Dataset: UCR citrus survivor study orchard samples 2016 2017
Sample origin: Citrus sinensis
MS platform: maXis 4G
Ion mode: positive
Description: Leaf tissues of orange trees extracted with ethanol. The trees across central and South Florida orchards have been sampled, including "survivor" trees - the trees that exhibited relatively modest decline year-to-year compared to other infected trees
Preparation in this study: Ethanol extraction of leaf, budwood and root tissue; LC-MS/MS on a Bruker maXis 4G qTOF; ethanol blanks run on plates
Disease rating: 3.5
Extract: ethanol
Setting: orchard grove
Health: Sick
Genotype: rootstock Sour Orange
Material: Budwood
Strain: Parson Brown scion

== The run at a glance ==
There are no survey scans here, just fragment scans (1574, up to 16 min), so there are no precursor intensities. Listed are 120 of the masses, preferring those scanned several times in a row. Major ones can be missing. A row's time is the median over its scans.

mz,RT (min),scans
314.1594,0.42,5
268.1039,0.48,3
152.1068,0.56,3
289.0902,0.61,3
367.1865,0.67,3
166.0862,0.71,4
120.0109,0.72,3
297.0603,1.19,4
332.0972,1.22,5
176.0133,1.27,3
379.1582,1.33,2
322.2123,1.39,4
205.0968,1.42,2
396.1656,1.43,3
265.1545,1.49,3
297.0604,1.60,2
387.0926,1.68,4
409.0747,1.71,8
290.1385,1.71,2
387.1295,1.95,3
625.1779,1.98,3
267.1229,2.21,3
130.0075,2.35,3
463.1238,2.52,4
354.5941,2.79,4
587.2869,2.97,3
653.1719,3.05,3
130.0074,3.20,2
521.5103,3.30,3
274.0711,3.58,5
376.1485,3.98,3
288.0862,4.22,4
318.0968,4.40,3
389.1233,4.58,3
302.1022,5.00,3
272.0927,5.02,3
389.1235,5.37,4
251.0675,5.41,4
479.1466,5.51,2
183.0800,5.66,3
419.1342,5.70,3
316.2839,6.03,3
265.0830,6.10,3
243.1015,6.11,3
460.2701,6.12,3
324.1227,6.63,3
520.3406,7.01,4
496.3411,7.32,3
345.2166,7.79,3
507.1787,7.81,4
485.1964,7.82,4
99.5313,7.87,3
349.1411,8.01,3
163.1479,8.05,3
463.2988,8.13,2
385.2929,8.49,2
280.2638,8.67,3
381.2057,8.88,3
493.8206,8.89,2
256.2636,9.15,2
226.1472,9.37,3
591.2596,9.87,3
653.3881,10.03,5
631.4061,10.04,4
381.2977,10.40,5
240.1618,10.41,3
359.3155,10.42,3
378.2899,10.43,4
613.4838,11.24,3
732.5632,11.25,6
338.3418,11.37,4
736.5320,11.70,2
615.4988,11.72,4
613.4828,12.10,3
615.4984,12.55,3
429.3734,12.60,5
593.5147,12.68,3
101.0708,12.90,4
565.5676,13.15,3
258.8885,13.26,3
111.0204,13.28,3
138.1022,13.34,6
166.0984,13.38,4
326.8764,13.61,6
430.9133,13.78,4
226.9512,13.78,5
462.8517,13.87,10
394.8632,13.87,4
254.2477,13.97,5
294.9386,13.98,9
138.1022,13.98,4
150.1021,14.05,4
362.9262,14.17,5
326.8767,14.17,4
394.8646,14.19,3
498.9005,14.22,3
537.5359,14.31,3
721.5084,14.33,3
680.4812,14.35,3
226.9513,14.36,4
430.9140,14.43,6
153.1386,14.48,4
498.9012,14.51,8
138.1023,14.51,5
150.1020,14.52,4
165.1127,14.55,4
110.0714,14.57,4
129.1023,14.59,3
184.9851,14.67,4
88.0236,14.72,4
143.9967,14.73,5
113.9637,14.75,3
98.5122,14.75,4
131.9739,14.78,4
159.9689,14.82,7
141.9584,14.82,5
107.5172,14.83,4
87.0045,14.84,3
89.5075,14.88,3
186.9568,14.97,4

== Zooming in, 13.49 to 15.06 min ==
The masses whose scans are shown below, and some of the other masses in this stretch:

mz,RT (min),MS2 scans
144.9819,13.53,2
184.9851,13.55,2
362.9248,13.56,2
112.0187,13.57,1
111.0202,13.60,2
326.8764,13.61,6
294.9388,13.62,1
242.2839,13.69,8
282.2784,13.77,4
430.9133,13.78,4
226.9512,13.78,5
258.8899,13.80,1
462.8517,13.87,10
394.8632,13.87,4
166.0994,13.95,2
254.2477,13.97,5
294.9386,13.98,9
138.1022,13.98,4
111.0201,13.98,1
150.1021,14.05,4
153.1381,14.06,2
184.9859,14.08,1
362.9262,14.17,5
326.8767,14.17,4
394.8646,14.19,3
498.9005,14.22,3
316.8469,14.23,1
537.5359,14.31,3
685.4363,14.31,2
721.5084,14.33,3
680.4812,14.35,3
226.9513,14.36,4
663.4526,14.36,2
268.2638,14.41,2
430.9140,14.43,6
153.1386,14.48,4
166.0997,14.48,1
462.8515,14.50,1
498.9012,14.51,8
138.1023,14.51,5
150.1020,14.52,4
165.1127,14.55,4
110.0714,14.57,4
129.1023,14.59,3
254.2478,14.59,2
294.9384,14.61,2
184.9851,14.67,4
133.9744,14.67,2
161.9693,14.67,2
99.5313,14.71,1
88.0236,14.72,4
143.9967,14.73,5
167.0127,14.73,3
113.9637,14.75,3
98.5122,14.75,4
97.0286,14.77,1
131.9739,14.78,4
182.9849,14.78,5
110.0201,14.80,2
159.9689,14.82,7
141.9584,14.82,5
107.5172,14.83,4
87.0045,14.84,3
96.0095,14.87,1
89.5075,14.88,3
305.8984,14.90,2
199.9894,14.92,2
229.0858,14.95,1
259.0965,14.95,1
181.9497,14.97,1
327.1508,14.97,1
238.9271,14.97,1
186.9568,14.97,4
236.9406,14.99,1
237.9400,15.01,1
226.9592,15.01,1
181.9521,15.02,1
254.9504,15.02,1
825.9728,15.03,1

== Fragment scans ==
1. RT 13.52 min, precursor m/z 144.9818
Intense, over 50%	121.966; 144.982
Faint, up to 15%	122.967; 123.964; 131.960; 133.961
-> Reads as inorganic or metal-containing ion. (p = 0.80)

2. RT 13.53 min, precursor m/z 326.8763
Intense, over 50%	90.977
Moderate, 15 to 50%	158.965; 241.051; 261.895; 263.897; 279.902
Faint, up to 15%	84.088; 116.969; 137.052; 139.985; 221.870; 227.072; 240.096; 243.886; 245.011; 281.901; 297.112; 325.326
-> Reads as inorganic or metal-containing ion. This scan alone may not settle the call. (p = 0.77)

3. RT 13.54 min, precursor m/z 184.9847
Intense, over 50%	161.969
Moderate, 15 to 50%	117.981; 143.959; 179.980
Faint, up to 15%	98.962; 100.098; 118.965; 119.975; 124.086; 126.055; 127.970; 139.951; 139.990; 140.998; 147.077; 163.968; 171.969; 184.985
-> Reads as inorganic or metal-containing ion. (p = 0.80)

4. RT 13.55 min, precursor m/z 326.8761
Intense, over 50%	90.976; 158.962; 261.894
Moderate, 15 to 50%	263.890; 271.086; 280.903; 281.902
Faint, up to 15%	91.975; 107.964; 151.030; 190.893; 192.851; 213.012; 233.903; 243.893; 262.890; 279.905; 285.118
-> Reads as inorganic or metal-containing ion. This scan alone may not settle the call. (p = 0.78)

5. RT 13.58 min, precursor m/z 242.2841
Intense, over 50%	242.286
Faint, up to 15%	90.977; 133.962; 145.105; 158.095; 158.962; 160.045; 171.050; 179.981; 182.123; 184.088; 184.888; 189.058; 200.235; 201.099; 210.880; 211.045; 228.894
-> Ion formula probably C16H36N+.

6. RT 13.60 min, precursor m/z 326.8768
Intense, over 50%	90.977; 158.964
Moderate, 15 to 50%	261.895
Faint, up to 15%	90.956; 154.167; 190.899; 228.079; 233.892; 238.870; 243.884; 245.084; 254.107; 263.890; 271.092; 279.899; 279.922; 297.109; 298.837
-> Reads as inorganic or metal-containing ion. This scan alone may not settle the call. (p = 0.69)

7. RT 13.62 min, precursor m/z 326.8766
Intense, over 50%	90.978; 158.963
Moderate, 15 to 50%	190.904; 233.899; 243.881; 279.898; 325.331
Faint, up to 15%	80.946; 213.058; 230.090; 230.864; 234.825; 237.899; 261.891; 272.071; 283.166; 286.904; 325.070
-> Reads as inorganic or metal-containing ion. This scan alone may not settle the call. (p = 0.68)

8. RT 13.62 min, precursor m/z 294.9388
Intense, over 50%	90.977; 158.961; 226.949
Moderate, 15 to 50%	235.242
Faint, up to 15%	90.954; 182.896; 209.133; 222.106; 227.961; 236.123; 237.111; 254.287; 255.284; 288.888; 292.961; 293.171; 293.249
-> Reads as salt cluster ion. (p = 0.97)

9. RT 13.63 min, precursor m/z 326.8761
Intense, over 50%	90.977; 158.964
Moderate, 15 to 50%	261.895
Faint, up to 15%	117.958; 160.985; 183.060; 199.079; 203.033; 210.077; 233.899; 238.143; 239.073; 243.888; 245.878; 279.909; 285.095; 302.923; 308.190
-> Reads as inorganic or metal-containing ion. This scan alone may not settle the call. (p = 0.75)

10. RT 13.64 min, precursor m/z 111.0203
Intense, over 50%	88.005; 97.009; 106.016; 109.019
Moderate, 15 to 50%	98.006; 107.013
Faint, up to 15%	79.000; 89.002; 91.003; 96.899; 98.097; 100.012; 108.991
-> Ion formula probably C2H8O3P+. This scan alone may not settle the call. Some main peaks are unassigned, so the spectrum may be mixed.

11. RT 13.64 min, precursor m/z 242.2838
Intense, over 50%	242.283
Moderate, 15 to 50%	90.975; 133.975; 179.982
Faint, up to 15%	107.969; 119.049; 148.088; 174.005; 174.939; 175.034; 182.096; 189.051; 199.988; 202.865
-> Ion formula probably C16H36N+.

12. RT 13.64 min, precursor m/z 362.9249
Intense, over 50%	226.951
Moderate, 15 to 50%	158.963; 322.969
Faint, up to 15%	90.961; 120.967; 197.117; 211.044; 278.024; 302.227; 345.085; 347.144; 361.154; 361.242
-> Reads as salt cluster ion. This scan alone may not settle the call. (p = 0.76)

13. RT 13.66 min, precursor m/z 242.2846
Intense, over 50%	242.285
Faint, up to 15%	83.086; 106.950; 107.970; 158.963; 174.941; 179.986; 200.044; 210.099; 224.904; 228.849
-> Ion formula probably C16H36N+.

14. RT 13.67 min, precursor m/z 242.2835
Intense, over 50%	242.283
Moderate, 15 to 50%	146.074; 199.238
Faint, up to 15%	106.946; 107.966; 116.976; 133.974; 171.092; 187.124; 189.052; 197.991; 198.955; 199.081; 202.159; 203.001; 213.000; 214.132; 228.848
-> Ion formula probably C16H36N+. This scan alone may not settle the call.

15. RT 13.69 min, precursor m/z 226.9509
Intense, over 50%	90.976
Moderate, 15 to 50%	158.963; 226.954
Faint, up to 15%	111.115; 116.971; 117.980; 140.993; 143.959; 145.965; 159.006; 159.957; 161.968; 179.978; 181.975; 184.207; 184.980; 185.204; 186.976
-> Reads as salt cluster ion. (p = 0.80)

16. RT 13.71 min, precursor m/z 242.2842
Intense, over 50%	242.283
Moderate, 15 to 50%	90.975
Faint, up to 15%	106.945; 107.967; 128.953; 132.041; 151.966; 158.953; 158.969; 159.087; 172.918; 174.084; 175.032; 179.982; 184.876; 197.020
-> Ion formula probably C16H36N+.

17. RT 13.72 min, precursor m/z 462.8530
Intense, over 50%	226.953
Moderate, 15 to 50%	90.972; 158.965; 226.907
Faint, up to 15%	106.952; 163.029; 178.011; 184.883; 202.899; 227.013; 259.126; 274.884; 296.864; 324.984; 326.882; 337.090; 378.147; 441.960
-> Ion formula probably C17H7BrCl2KO4+. This scan alone may not settle the call.

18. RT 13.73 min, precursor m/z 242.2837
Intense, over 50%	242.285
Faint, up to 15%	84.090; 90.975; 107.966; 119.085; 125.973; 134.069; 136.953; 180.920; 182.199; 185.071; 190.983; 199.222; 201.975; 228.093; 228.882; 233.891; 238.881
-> Ion formula probably C16H36N+.

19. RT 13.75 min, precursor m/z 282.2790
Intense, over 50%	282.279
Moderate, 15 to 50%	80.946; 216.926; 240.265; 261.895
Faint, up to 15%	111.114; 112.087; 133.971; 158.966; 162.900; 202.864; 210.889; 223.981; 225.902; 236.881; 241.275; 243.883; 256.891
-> Ion formula probably C18H36NO+. This scan alone may not settle the call. Some main peaks are unassigned, so the spectrum may be mixed.

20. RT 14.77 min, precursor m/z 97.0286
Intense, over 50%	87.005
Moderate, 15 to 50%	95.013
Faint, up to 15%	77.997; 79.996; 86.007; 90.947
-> Ion formula probably C5H5O2+. This scan alone may not settle the call. Some main peaks are unassigned, so the spectrum may be mixed.

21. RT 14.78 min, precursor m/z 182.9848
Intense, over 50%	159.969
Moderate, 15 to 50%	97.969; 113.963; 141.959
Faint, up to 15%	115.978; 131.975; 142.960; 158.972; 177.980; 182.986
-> Reads as inorganic or metal-containing ion. (p = 0.80)

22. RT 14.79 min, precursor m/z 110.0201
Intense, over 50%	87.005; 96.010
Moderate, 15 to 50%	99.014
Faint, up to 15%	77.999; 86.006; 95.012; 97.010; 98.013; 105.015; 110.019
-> Reads as inorganic or metal-containing ion. This scan alone may not settle the call. (p = 0.80)

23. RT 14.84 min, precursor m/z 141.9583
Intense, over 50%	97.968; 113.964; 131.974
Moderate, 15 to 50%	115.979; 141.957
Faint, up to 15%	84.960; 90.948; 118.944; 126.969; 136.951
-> Reads as inorganic or metal-containing ion. (p = 0.80)

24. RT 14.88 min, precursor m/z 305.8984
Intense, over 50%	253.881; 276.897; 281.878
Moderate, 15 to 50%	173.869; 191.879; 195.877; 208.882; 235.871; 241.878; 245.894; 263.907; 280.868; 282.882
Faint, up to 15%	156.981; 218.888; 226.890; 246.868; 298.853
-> Reads as inorganic or metal-containing ion. This scan alone may not settle the call. (p = 0.78)

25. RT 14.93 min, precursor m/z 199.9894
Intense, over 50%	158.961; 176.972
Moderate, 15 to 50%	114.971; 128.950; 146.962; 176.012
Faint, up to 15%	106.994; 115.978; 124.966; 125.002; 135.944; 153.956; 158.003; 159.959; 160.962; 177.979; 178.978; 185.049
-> Reads as inorganic or metal-containing ion. (p = 0.80)

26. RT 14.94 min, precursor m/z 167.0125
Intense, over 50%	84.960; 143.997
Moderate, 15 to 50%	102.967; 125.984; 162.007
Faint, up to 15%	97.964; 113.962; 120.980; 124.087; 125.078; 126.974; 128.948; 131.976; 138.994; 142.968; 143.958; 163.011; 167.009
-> Reads as inorganic or metal-containing ion. (p = 0.80)

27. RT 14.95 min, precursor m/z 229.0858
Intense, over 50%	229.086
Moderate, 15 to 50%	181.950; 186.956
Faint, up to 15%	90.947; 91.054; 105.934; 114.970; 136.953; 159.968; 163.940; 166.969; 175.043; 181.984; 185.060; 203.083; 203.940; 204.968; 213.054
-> Ion formula probably C14H13O3+.

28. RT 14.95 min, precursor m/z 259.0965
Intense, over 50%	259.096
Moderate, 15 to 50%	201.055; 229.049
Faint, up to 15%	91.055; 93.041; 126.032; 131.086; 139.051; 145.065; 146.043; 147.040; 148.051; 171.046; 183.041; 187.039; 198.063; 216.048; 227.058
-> Ion formula C15H15O4+; adduct and structure open.

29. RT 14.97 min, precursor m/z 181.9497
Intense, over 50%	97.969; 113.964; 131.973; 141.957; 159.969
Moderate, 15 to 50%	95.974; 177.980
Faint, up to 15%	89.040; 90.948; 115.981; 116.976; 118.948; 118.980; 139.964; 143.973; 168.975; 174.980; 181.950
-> Reads as inorganic or metal-containing ion. (p = 0.80)

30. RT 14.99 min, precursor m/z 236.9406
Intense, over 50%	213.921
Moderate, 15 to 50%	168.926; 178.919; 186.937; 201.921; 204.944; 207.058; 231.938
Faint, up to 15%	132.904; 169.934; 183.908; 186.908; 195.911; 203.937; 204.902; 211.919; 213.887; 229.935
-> Reads as inorganic or metal-containing ion. This scan alone may not settle the call. (p = 0.73)

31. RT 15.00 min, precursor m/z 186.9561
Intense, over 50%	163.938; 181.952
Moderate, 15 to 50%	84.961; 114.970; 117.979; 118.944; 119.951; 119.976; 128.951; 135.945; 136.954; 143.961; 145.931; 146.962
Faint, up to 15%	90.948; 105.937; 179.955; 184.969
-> Reads as inorganic or metal-containing ion. (p = 0.80)

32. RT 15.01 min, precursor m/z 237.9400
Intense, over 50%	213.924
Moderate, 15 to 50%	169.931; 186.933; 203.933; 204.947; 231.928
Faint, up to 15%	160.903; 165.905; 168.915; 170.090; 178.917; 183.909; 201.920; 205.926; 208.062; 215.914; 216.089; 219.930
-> Precursor loses H2O to 219.930, 3 H2O to 183.909.

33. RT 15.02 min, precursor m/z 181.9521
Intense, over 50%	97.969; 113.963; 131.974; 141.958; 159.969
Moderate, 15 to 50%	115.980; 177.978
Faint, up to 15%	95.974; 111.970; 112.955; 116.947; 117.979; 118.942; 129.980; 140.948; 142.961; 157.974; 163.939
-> Reads as inorganic or metal-containing ion. (p = 0.80)

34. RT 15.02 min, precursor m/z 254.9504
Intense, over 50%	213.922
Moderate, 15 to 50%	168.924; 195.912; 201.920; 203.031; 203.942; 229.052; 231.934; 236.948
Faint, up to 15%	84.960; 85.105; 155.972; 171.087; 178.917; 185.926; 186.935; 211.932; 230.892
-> Ion formula probably C7H6Cl3N2O2+. This scan alone may not settle the call. (p = 0.59).
Peak formulas, by exact mass: 213.922 = C5H3Cl3NO2+ | 201.920 = C4H3Cl3NO2+ | 195.912 = C5HCl3NO+ | 185.926 = C4H3Cl3NO+ | 84.960 = CH3Cl2+

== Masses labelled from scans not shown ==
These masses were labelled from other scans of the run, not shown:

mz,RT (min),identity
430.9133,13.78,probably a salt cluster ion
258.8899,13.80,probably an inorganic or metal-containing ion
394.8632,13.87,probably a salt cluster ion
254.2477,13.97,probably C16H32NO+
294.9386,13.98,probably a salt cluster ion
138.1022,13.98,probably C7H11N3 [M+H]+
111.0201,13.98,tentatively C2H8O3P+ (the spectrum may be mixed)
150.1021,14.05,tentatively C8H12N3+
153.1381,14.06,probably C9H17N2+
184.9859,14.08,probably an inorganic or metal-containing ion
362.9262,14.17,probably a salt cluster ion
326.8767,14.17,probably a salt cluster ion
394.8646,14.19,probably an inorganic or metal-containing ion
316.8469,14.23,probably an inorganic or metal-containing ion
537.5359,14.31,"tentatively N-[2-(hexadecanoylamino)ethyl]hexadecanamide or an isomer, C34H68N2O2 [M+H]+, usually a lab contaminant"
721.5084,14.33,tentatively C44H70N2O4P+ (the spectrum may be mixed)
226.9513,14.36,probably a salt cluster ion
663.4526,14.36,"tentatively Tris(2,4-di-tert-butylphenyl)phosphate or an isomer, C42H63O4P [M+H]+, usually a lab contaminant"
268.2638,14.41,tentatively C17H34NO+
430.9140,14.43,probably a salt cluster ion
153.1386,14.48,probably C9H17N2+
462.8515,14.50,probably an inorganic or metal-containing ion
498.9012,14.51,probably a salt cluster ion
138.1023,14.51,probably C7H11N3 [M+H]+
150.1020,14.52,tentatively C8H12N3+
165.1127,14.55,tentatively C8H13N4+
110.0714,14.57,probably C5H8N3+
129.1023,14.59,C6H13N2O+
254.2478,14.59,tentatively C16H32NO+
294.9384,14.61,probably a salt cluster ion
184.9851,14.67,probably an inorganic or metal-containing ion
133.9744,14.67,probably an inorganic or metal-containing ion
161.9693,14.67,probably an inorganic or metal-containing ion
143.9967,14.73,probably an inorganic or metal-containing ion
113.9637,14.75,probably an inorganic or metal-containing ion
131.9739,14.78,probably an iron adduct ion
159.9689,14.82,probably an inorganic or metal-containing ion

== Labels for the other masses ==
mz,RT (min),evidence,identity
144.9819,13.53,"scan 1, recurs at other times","probably an inorganic or metal-containing ion (perhaps background, or a peak's tail)"
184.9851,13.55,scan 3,probably an inorganic or metal-containing ion
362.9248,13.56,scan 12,probably a salt cluster ion
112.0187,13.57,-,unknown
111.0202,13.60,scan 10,tentatively C2H8O3P+ (the spectrum may be mixed)
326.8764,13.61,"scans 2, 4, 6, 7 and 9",probably an inorganic or metal-containing ion
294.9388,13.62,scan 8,probably a salt cluster ion
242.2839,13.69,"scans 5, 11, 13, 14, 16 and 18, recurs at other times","tentatively C16H36N+ (perhaps background, or a peak's tail)"
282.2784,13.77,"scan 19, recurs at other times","tentatively C18H36NO+ (the spectrum may be mixed) (perhaps background, or a peak's tail)"
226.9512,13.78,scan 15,probably a salt cluster ion
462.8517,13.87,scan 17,tentatively C17H7BrCl2KO4+
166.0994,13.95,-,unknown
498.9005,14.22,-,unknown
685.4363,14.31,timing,"probably [M+Na]+ of the molecule that gives 663.4526 (tentatively Tris(2,4-di-tert-butylphenyl)phosphate or an isomer), usually a lab contaminant"
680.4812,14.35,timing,"probably [M+NH4]+ of the molecule that gives 663.4526 (tentatively Tris(2,4-di-tert-butylphenyl)phosphate or an isomer), usually a lab contaminant"
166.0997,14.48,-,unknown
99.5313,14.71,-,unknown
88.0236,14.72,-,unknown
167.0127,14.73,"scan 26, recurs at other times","probably an inorganic or metal-containing ion (perhaps background, or a peak's tail)"
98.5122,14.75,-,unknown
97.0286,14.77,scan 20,tentatively C5H5O2+ (the spectrum may be mixed)
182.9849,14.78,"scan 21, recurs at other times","probably an inorganic or metal-containing ion (perhaps background, or a peak's tail)"
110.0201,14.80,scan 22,probably an inorganic or metal-containing ion
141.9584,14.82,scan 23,probably an inorganic or metal-containing ion
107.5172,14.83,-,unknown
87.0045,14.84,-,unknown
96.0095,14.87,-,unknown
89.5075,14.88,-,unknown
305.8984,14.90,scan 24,probably an inorganic or metal-containing ion
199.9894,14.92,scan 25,probably an inorganic or metal-containing ion
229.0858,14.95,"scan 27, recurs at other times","tentatively C14H13O3+ (perhaps background, or a peak's tail)"
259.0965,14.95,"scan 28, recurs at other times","probably C15H15O4+ (perhaps background, or a peak's tail)"
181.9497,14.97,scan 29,probably an inorganic or metal-containing ion
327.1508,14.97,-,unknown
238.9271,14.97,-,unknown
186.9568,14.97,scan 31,probably an inorganic or metal-containing ion
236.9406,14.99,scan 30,probably an inorganic or metal-containing ion
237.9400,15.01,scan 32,unknown
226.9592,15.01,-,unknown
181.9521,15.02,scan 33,probably an inorganic or metal-containing ion
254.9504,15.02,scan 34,tentatively C7H6Cl3N2O2+
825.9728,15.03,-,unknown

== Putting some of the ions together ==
- At 14.36 min, 3 masses probably come from one molecule, tentatively Tris(2,4-di-tert-butylphenyl)phosphate or an isomer (C42H63O4P), usually a lab contaminant: 663.4526 [M+H]+, 685.4363 [M+Na]+ and 680.4812 [M+NH4]+.